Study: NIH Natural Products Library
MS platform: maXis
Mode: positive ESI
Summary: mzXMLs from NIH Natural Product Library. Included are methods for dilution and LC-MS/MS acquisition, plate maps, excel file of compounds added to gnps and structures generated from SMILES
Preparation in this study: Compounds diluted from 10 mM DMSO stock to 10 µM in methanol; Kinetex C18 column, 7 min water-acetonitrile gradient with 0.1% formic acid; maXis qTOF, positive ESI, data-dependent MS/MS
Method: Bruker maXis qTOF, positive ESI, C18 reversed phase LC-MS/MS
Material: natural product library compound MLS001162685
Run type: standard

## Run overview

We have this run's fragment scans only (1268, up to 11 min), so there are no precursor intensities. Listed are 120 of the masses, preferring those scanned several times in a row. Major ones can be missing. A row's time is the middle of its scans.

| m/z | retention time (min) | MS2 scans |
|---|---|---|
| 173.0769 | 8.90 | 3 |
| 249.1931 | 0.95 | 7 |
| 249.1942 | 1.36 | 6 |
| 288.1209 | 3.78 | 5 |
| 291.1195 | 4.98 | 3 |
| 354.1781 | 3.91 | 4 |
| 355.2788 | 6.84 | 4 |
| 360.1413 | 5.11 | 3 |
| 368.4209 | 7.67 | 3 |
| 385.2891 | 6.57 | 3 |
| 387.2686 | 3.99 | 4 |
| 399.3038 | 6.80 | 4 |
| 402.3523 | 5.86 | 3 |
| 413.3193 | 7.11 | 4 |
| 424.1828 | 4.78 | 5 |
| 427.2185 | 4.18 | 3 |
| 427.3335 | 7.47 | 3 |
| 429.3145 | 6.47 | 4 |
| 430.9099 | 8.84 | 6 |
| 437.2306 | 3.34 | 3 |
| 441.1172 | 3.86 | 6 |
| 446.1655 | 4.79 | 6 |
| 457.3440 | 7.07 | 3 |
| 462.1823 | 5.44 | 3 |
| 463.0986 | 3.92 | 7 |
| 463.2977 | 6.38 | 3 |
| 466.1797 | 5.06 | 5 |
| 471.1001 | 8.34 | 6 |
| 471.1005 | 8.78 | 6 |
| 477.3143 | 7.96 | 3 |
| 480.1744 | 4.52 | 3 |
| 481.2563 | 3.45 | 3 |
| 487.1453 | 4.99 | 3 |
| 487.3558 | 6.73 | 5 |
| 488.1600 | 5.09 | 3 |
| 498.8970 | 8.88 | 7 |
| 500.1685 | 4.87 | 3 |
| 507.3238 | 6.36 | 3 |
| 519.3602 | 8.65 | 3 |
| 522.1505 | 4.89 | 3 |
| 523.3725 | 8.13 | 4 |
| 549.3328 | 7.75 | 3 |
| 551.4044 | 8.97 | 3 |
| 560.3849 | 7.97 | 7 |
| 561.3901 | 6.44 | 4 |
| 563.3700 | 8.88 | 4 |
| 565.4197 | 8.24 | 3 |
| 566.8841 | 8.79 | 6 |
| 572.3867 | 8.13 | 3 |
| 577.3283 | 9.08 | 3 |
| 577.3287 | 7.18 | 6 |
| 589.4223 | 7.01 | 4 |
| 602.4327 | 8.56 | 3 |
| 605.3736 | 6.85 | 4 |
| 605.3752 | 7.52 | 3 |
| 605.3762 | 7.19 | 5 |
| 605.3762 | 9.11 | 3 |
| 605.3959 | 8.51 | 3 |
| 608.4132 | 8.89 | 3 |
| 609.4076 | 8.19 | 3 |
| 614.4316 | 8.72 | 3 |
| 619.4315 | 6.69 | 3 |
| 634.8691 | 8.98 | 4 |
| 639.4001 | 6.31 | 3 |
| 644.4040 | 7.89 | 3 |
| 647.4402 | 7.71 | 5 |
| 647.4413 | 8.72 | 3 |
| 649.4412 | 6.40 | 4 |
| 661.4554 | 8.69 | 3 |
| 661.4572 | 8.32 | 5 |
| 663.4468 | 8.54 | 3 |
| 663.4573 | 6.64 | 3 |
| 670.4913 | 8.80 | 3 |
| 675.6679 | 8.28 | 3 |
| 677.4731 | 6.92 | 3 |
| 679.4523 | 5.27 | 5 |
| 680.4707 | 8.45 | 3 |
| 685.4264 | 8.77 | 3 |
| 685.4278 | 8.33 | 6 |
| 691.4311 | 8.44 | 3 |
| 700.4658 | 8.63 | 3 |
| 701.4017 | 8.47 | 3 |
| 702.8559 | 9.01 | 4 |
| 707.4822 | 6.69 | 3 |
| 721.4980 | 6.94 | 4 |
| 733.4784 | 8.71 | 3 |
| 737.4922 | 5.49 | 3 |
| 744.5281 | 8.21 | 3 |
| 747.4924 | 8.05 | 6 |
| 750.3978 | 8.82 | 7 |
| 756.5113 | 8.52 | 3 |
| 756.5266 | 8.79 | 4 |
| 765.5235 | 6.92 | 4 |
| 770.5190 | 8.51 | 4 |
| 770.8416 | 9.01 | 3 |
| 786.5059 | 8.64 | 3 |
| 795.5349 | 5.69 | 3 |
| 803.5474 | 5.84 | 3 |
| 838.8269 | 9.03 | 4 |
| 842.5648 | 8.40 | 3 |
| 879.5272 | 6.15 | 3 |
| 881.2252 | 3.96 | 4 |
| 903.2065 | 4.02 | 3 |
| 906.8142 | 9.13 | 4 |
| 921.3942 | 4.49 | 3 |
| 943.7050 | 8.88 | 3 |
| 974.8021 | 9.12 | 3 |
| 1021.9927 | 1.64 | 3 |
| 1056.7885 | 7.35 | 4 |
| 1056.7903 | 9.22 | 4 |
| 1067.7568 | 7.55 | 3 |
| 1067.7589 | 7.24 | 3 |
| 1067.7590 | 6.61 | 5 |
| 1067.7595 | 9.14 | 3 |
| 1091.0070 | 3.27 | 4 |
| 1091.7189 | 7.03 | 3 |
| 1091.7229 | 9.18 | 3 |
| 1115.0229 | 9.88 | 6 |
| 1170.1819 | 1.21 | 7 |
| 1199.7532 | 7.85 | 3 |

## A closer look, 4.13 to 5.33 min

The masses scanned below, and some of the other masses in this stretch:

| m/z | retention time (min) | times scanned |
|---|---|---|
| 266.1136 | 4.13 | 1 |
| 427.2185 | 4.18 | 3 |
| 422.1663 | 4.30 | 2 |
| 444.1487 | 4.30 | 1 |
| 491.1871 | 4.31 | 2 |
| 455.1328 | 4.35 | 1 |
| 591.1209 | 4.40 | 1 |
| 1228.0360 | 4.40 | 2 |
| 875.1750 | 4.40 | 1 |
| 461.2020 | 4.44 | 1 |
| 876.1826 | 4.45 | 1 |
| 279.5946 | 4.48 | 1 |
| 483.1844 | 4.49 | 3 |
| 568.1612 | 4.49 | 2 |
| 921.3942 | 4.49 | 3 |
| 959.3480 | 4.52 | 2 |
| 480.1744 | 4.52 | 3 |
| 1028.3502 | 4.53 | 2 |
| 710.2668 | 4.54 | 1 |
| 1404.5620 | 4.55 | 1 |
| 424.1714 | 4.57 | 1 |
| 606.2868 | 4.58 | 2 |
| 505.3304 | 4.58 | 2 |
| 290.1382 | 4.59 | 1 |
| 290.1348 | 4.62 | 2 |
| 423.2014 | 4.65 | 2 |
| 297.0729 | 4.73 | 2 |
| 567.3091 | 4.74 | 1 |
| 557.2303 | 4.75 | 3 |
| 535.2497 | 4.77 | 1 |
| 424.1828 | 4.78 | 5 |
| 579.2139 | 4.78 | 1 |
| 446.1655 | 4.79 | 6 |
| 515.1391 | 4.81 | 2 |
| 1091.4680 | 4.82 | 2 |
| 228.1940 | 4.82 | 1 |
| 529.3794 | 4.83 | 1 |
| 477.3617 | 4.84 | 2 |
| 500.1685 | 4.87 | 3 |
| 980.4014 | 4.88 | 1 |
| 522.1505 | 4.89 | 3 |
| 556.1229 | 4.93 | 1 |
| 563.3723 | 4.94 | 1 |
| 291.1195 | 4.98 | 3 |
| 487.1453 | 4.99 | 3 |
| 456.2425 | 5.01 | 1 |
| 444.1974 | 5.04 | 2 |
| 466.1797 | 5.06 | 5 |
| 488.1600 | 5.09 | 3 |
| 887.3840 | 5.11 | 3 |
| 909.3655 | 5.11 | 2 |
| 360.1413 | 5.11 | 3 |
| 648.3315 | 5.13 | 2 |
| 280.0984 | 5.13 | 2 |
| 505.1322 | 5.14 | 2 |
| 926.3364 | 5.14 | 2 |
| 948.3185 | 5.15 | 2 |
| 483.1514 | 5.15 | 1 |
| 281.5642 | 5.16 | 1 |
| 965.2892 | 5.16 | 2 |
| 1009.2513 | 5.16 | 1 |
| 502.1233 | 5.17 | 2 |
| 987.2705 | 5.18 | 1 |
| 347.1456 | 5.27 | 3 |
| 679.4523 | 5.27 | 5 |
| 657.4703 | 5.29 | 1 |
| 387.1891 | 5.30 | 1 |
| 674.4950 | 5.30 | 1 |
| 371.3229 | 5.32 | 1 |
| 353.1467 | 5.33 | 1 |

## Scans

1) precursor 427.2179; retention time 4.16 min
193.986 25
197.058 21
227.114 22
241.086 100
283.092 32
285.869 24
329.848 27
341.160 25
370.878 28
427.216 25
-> The ion is C24H31N2O5+. This scan alone may not settle the call.

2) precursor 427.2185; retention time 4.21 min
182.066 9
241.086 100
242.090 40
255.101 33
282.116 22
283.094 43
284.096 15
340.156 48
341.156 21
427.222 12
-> Ion C24H31N2O5+, likely [M+H]+ of C24H30N2O5; structure open. Confidence 0.95. Class: Coumarins and derivatives.
Peak assignments: 241.086 C15H13O3+; 282.116 C17H16NO3+; 283.094 C17H15O4+; 340.156 C20H22NO4+; 427.222 C24H31N2O5+ (precursor)
Structure candidates for C24H30N2O5 [M+H]+, most likely first: Cc1oc2cc3oc(=O)c(CCC(=O)NCCCN4CCOCC4)c(C)c3cc2c1C (0.12); Cc1coc2c(C)c3oc(=O)c(CCC(=O)NCCCN4CCOCC4)c(C)c3cc12 (0.08); not listed (0.80)

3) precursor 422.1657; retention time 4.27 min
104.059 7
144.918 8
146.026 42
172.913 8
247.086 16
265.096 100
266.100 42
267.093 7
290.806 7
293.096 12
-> Best ion formula, uncertain: C23H24N3O5+. Confidence 0.58.
Peak assignments: 247.086 C16H11N2O+; 265.096 C16H13N2O2+; 293.096 C22H13O+
Structure candidates for C23H23N3O5 [M+H]+, most likely first: O=C(O)C1CCN(C(=O)C(Cc2ccccc2)n2c(O)nc3ccccc3c2=O)CC1 (0.43); not listed (0.57)

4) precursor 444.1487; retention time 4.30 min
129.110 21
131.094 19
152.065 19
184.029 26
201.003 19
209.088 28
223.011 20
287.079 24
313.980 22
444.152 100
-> Best ion formula, uncertain: C23H23N3NaO5+. This ion alone may not settle the call. Confidence 0.83.
Peak assignments: 209.088 C8H14N2NaO3+; 444.152 C23H23N3NaO5+ (precursor)

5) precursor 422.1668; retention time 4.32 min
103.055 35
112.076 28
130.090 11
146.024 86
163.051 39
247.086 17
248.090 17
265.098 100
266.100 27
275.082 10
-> [M+H]+ of C23H23N3O5, probably O=C(O)C1CCN(C(=O)C(Cc2ccccc2)n2c(O)nc3ccccc3c2=O)CC1. Confidence 0.70.
Peak assignments: 103.055 C8H7+; 112.076 C6H10NO+; 163.051 C8H7N2O2+ from *n1c(O)nc2ccccc2c1=O; 247.086 C16H11N2O+; 248.090 C13H14NO4+; 265.098 C16H13N2O2+ from *C(Cc1ccccc1)n1c(O)nc2ccccc2c1=O; 275.082 C17H11N2O2+
Structure candidates for C23H23N3O5 [M+H]+, most likely first: O=C(O)C1CCN(C(=O)C(Cc2ccccc2)n2c(O)nc3ccccc3c2=O)CC1 (0.70); not listed (0.30)

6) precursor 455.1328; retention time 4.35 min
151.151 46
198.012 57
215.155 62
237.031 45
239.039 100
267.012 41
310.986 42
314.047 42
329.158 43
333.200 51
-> Best ion formula, uncertain: C24H24ClN2O5+. This scan alone may not settle the call. Confidence 0.54.
Peak assignments: 239.039 C14H8ClN2+; 329.158 C23H21O2+
Structure candidates for C24H23ClN2O5 [M+H]+, most likely first: COc1cc2oc(=O)c(CC(=O)N3CC4CC(C3)c3cccc(=O)n3C4)c(C)c2cc1Cl (0.27); not listed (0.73)

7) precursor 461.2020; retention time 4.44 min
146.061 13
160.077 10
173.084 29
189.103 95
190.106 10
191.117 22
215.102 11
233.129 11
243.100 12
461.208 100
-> [M+H]+ of C27H28N2O5; a weak lead is Cc1c(OCC(=O)N2CC3CC(C2)c2cccc(=O)n2C3)ccc2c3c(c(=O)oc12)CCCC3 or something close to it. Confidence 0.65. Class: Lupin alkaloids.
Peak assignments: 146.061 C9H8NO+; 160.077 C10H10NO+; 189.103 C11H13N2O+; 191.117 C11H15N2O+; 215.102 C9H15N2O4+; 233.129 C13H17N2O2+; 461.208 C27H29N2O5+ (precursor)
Structure candidates for C27H28N2O5 [M+H]+, most likely first: Cc1c(OCC(=O)N2CC3CC(C2)c2cccc(=O)n2C3)ccc2c3c(c(=O)oc12)CCCC3 (0.38); Cc1c(OC(C)C(=O)N2CC3CC(C2)c2cccc(=O)n2C3)ccc2c3c(c(=O)oc12)CCC3 (0.20); Cc1cc(OCC(=O)N2CC3CC(C2)c2cccc(=O)n2C3)c2c3c(c(=O)oc2c1)CCCC3 (0.05); not listed (0.37)

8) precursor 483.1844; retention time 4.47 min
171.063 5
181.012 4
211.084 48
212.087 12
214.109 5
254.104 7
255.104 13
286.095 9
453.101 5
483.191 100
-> Elutes with scan 7, and together they fit one molecule, C27H28N2O5, as [M+H]+ there and [M+Na]+ here. [M+Na]+ of C27H28N2O5; a weak lead is Cc1c(OCC(=O)N2CC3CC(C2)c2cccc(=O)n2C3)ccc2c3c(c(=O)oc12)CCCC3 or something close to it. This ion alone may not settle the call. Confidence 0.56.
Peak assignments: 171.063 C6H12NaO4+; 211.084 C11H12N2NaO+; 214.109 C10H16NO4+; 254.104 C12H16NO5+; 255.104 C16H15O3+; 483.191 C27H28N2NaO5+ (precursor)

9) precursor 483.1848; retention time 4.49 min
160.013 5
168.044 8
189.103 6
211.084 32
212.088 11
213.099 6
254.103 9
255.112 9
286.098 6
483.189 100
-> Elutes with scan 7, and together they fit one molecule, C27H28N2O5, as [M+H]+ there and [M+Na]+ here. So this ion is probably C27H28N2NaO5+.
Peak assignments: 189.103 C11H13N2O+; 211.084 C11H12N2NaO+; 213.099 C11H14N2NaO+; 483.189 C27H28N2NaO5+ (precursor)

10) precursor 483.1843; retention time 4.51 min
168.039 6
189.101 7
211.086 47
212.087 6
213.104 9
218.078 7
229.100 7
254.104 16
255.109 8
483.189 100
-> Appears at about the same time as scan 7, and together they fit one molecule, C27H28N2O5, as [M+H]+ there and [M+Na]+ here. [M+Na]+ of C27H28N2O5; a weak lead is Cc1c(OCC(=O)N2CC3CC(C2)c2cccc(=O)n2C3)ccc2c3c(c(=O)oc12)CCCC3 or something close to it. This ion alone may not settle the call. Confidence 0.64.
Peak assignments: 213.104 C13H13N2O+; 218.078 C10H13NNaO3+; 254.104 C12H16NO5+

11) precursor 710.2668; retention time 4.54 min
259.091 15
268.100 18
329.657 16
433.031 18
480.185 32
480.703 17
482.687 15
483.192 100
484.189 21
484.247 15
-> Formula candidates: C33H44NO16+, score 0.09. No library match.

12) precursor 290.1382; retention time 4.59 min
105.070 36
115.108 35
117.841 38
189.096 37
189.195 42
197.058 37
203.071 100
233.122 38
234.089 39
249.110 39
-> Best ion formula, uncertain: C16H20NO4+. Confidence 0.67.
Peak assignments: 105.070 C8H9+; 197.058 C13H9O2+; 203.071 C12H11O3+; 249.110 C14H17O4+

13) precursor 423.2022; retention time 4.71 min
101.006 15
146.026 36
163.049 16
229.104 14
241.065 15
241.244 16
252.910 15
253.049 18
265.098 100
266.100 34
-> Best ion formula, uncertain: C23H27N4O4+. This ion alone may not settle the call. Confidence 0.52.
Peak assignments: 229.104 C18H13+; 253.049 C15H9O4+; 265.098 C16H13N2O2+

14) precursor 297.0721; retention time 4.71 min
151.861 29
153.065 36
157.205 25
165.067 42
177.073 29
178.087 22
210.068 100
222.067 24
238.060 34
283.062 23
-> Best ion formula, uncertain: C17H13O5+. This scan alone may not settle the call. Some main peaks are unassigned, so the spectrum may be mixed.

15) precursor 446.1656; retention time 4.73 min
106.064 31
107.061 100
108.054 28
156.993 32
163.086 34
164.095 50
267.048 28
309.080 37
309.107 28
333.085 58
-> Best ion formula, uncertain: C23H25N3NaO5+. This ion alone may not settle the call. Confidence 0.51.
Peak assignments: 107.061 C6H7N2+; 108.054 C3H7N3Na+; 309.107 C21H13N2O+

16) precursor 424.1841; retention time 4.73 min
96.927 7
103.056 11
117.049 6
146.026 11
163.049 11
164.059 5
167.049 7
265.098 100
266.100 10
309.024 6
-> Best ion formula, uncertain: C23H26N3O5+. Confidence 0.58. Class: Carboxylic acids and derivatives.
Peak assignments: 103.056 C8H7+; 163.049 C8H7N2O2+; 167.049 C12H7O+; 265.098 C16H13N2O2+

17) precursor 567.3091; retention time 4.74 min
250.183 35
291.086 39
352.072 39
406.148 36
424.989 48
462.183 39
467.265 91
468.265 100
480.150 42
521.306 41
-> [M+Na]+ of C29H44N4O6; a weak lead is COc1ccc(CNC(=O)C(NC(=O)C2CCN(C(=O)C3CCCN3C(=O)OC(C)(C)C)CC2)C(C)C)cc1 or something close to it. This ion alone may not settle the call. Confidence 0.58.
Peak assignments: 250.183 C15H24NO2+; 521.306 C28H42N4NaO4+

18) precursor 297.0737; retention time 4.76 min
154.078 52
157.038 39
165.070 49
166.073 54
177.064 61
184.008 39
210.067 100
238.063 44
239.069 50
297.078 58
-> Best ion formula, uncertain: C17H13O5+. This scan alone may not settle the call. Some main peaks are unassigned, so the spectrum may be mixed.

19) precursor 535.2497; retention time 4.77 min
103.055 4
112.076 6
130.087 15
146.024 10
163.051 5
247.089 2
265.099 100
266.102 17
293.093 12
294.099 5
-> [M+H]+ of C29H34N4O6; a weak lead is CC(C)CC(NC(=O)C(Cc1ccccc1)n1c(O)nc2ccccc2c1=O)C(=O)N1CCC(C(=O)O)CC1 or something close to it. Confidence 0.62. Class: Carboxylic acids and derivatives.
Peak assignments: 112.076 C6H10NO+; 130.087 C6H12NO2+; 163.051 C8H7N2O2+; 293.093 C17H13N2O3+; 294.099 C14H16NO6+
Structure candidates for C29H34N4O6 [M+H]+, most likely first: CC(C)CC(NC(=O)C(Cc1ccccc1)n1c(O)nc2ccccc2c1=O)C(=O)N1CCC(C(=O)O)CC1 (0.43); CCC(C)C(NC(=O)C(Cc1ccccc1)n1c(=O)[nH]c2ccccc2c1=O)C(=O)N1CCC(C(=O)O)CC1 (0.08); not listed (0.49)

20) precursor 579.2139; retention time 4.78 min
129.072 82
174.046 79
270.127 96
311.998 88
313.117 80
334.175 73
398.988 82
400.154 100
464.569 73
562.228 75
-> Appears at about the same time as scan 19, and the two masses fit one molecule, C29H34N4O6, as [M+H]+ there and [M+2Na-H]+ here. Going by this scan only: Best ion formula, uncertain: C30H36NaO10+. This ion alone may not settle the call.

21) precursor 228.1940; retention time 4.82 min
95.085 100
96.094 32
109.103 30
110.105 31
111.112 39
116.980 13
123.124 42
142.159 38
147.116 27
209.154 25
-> Best ion formula, uncertain: C13H26NO2+. This scan alone may not settle the call. Confidence 0.86.
Peak assignments: 95.085 C7H11+; 109.103 C8H13+; 142.159 C9H20N+; 147.116 C11H15+

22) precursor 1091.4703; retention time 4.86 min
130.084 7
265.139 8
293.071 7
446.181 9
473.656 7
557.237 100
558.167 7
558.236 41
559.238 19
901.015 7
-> Elutes with scan 19, and together they fit one molecule, C29H34N4O6, as [M+H]+ there and [2M+Na]+ here. That would make the ion C58H68N8NaO12+.

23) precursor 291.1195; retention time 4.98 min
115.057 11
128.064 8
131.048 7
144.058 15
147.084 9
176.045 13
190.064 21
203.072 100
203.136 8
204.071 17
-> Best ion formula, uncertain: C16H19O5+. This scan alone may not settle the call. Confidence 0.51.
Peak assignments: 203.072 C12H11O3+

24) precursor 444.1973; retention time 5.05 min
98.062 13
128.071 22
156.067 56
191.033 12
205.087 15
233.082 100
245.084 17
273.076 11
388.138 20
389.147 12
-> Level 2: C24H29NO7 | [M+H]+ | CCCc1cc(=O)oc2c3c(cc(OCC(=O)N4CCCC4C(=O)O)c12)OC(C)(C)CC3. Belongs to Phenylpropanoids and polyketides > Coumarins and derivatives.
Peak assignments: 98.062 C5H8NO+; 128.071 C6H10NO2+; 156.067 C7H10NO3+ from *CC(=O)N1CCCC1C(=O)O; 191.033 C10H7O4+; 205.087 C12H13O3+; 233.082 C13H13O4+; 245.084 C14H13O4+; 273.076 C15H13O5+; 388.138 C20H22NO7+

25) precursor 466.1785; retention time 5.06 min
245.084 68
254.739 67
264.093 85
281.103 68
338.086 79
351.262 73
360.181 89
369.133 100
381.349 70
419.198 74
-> Comes out with scan 24, and the two masses fit one molecule, C24H29NO7, as [M+H]+ there and [M+Na]+ here. The ion is then C24H29NNaO7+.

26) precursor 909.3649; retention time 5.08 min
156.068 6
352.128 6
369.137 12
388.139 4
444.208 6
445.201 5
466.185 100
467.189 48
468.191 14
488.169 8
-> Elutes with scan 24, and the two masses fit one molecule, C24H29NO7, as [M+H]+ there and [2M+Na]+ here. [2M+Na]+ of C24H29NO7; best candidate, uncertain: CCCc1cc(=O)oc2c3c(cc(OCC(=O)N4CCCC4C(=O)O)c12)OC(C)(C)CC3. This ion alone may not settle the call. Confidence 0.58.

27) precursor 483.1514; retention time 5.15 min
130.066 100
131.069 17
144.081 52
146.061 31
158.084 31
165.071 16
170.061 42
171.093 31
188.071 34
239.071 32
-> C28H22N2O6, [M+H]+, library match (level 2). SMILES c1ccccc1-c1cc(=O)oc2cc(OCC(=O)NC(Cc3c[nH]c4ccccc34)C(=O)O)ccc12. (Neoflavonoids).
Peak assignments: 130.066 C9H8N+ indolylmethyl (quinolinium); 144.081 C10H10N+; 146.061 C9H8NO+; 165.071 C13H9+; 170.061 C11H8NO+; 171.093 C11H11N2+; 188.071 C11H10NO2+ from *C(Cc1c[nH]c2ccccc12)C(=O)O; 239.071 C15H11O3+ from *Oc1ccc2c(-c3ccccc3)cc(=O)oc2c1

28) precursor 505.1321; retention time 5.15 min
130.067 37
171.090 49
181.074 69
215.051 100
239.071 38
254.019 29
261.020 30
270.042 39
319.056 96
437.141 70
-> Comes out with scan 27, and the two masses fit one molecule, C28H22N2O6, as [M+H]+ there and [M+Na]+ here. Likely O=C(COc1ccc2c(-c3ccccc3)cc(=O)oc2c1)NC(Cc1c[nH]c2ccccc12)C(=O)O or a close isomer (C28H22N2O6, [M+Na]+). This ion alone may not settle the call. Confidence 0.70.
Peak assignments: 130.067 C9H8N+; 181.074 C10H10N2Na+; 270.042 C14H8NO5+

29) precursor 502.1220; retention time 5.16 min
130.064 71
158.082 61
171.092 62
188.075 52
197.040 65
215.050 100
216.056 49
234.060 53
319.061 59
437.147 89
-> Best ion formula, uncertain: C29H21NNaO6+. This ion alone may not settle the call. Confidence 0.79.

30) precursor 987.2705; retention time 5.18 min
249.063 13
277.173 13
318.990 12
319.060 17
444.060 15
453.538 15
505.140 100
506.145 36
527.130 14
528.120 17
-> Elutes with scan 27, and together they fit one molecule, C28H22N2O6, as [M+H]+ there and [2M+Na]+ here. [2M+Na]+ of C28H22N2O6; a weak lead is O=C(COc1ccc2c(-c3ccccc3)cc(=O)oc2c1)NC(Cc1c[nH]c2ccccc12)C(=O)O or something close to it. This ion alone may not settle the call. Confidence 0.65.
Peak assignments: 277.173 C19H21N2+

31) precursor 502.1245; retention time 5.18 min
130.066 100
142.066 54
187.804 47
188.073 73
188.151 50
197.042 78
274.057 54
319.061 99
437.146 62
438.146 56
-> Best ion formula, uncertain: C29H21NNaO6+. This ion alone may not settle the call.

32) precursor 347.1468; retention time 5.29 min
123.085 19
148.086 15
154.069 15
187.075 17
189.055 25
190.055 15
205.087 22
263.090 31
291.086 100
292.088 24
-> Neutral losses: C4H8 to 291.086. No formula scored well. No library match.

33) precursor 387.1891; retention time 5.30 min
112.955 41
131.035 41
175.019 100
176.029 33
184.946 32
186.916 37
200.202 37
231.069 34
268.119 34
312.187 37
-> Best ion formula, uncertain: C21H27N2O5+. This scan alone may not settle the call.

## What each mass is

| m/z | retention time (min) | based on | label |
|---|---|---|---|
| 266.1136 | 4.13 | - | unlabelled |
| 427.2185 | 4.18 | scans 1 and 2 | probably C24H30N2O5 [M+H]+ |
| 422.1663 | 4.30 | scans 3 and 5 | likely O=C(O)C1CCN(C(=O)C(Cc2ccccc2)n2c(O)nc3ccccc3c2=O)CC1, C23H23N3O5 [M+H]+ |
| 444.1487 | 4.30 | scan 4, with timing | probably [M+Na]+ of the molecule that gives 422.1663 (C23H23N3O5) |
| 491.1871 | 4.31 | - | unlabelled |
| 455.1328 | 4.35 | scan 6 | tentatively C24H24ClN2O5+ |
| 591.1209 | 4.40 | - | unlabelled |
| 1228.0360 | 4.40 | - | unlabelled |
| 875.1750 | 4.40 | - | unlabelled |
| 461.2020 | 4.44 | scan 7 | tentatively Cc1c(OCC(=O)N2CC3CC(C2)c2cccc(=O)n2C3)ccc2c3c(c(=O)oc12)CCCC3 or an isomer, C27H28N2O5 [M+H]+ |
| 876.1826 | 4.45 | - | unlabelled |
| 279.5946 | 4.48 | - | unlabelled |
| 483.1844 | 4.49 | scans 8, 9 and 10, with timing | probably [M+Na]+ of the molecule that gives 461.2020 (C27H28N2O5) |
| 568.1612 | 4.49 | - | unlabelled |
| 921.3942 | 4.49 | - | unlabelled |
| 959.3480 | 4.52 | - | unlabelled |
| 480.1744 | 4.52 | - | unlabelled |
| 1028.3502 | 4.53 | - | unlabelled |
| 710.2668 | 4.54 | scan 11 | unlabelled |
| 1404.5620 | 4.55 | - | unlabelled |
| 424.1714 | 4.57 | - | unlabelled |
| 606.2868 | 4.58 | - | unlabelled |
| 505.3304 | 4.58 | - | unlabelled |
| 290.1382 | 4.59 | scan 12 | tentatively C16H20NO4+ |
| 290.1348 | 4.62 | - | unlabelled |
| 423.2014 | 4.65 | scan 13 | tentatively C23H27N4O4+ |
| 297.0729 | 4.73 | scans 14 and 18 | tentatively C17H13O5+ (the spectrum may be mixed) |
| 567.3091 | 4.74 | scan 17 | tentatively COc1ccc(CNC(=O)C(NC(=O)C2CCN(C(=O)C3CCCN3C(=O)OC(C)(C)C)CC2)C(C)C)cc1 or an isomer, C29H44N4O6 [M+Na]+ |
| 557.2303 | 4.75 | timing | probably [M+Na]+ of the molecule that gives 535.2497 (C29H34N4O6) |
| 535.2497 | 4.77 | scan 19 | tentatively CC(C)CC(NC(=O)C(Cc1ccccc1)n1c(O)nc2ccccc2c1=O)C(=O)N1CCC(C(=O)O)CC1 or an isomer, C29H34N4O6 [M+H]+ |
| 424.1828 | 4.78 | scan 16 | tentatively C23H26N3O5+ |
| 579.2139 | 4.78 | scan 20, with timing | tentatively C30H36NaO10+, though it may just be [M+2Na-H]+ of the molecule that gives 535.2497 (C29H34N4O6) |
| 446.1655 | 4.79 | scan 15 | tentatively C23H25N3NaO5+ |
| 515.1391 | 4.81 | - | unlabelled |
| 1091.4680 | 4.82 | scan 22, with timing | probably [2M+Na]+ of the molecule that gives 535.2497 (C29H34N4O6) |
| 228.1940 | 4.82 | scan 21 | tentatively C13H26NO2+ |
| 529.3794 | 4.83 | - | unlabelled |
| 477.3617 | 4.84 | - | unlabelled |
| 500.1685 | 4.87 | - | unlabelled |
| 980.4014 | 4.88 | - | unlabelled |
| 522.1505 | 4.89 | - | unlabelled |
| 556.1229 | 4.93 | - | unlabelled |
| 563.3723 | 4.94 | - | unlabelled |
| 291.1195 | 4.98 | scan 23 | tentatively C16H19O5+ |
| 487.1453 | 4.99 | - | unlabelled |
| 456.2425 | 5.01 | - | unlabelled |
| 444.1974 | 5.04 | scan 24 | putatively CCCc1cc(=O)oc2c3c(cc(OCC(=O)N4CCCC4C(=O)O)c12)OC(C)(C)CC3, C24H29NO7 [M+H]+ |
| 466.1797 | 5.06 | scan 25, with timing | probably [M+Na]+ of the molecule that gives 444.1974 (C24H29NO7) |
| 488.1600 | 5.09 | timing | probably [M+2Na-H]+ of the molecule that gives 444.1974 (C24H29NO7) |
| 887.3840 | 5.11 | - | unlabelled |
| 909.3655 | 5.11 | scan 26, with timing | probably [2M+Na]+ of the molecule that gives 444.1974 (C24H29NO7) |
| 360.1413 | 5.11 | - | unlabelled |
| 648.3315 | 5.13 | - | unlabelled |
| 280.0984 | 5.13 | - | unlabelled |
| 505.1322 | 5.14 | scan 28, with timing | probably [M+Na]+ of the molecule that gives 483.1514 (C28H22N2O6) |
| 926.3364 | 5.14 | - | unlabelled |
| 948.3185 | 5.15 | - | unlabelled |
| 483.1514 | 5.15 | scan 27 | putatively O=C(COc1ccc2c(-c3ccccc3)cc(=O)oc2c1)NC(Cc1c[nH]c2ccccc12)C(=O)O, C28H22N2O6 [M+H]+ |
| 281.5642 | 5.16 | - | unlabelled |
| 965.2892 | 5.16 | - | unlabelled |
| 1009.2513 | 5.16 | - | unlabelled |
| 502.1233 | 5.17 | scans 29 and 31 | tentatively C29H21NNaO6+ |
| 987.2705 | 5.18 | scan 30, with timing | probably [2M+Na]+ of the molecule that gives 483.1514 (C28H22N2O6) |
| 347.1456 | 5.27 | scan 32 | unlabelled |
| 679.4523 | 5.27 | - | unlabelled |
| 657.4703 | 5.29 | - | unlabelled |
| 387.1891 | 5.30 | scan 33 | tentatively C21H27N2O5+ |
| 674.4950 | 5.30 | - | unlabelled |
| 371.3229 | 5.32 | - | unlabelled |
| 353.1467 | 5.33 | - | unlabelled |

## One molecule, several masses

- At 4.30 min, 2 masses probably come from one molecule, likely O=C(O)C1CCN(C(=O)C(Cc2ccccc2)n2c(O)nc3ccccc3c2=O)CC1 (C23H23N3O5): 422.1663 [M+H]+ and 444.1487 [M+Na]+.
- At 4.44 min, 2 masses probably come from one molecule, tentatively Cc1c(OCC(=O)N2CC3CC(C2)c2cccc(=O)n2C3)ccc2c3c(c(=O)oc12)CCCC3 or an isomer (C27H28N2O5): 461.2020 [M+H]+ and 483.1844 [M+Na]+.
- At 4.77 min, 3 masses probably come from one molecule, tentatively CC(C)CC(NC(=O)C(Cc1ccccc1)n1c(O)nc2ccccc2c1=O)C(=O)N1CCC(C(=O)O)CC1 or an isomer (C29H34N4O6): 535.2497 [M+H]+, 557.2303 [M+Na]+ and 1091.4680 [2M+Na]+.
- At 5.04 min, 4 masses probably come from one molecule, putatively CCCc1cc(=O)oc2c3c(cc(OCC(=O)N4CCCC4C(=O)O)c12)OC(C)(C)CC3 (C24H29NO7): 444.1974 [M+H]+, 466.1797 [M+Na]+, 488.1600 [M+2Na-H]+ and 909.3655 [2M+Na]+.
- At 5.15 min, 3 masses probably come from one molecule, putatively O=C(COc1ccc2c(-c3ccccc3)cc(=O)oc2c1)NC(Cc1c[nH]c2ccccc12)C(=O)O (C28H22N2O6): 483.1514 [M+H]+, 505.1322 [M+Na]+ and 987.2705 [2M+Na]+.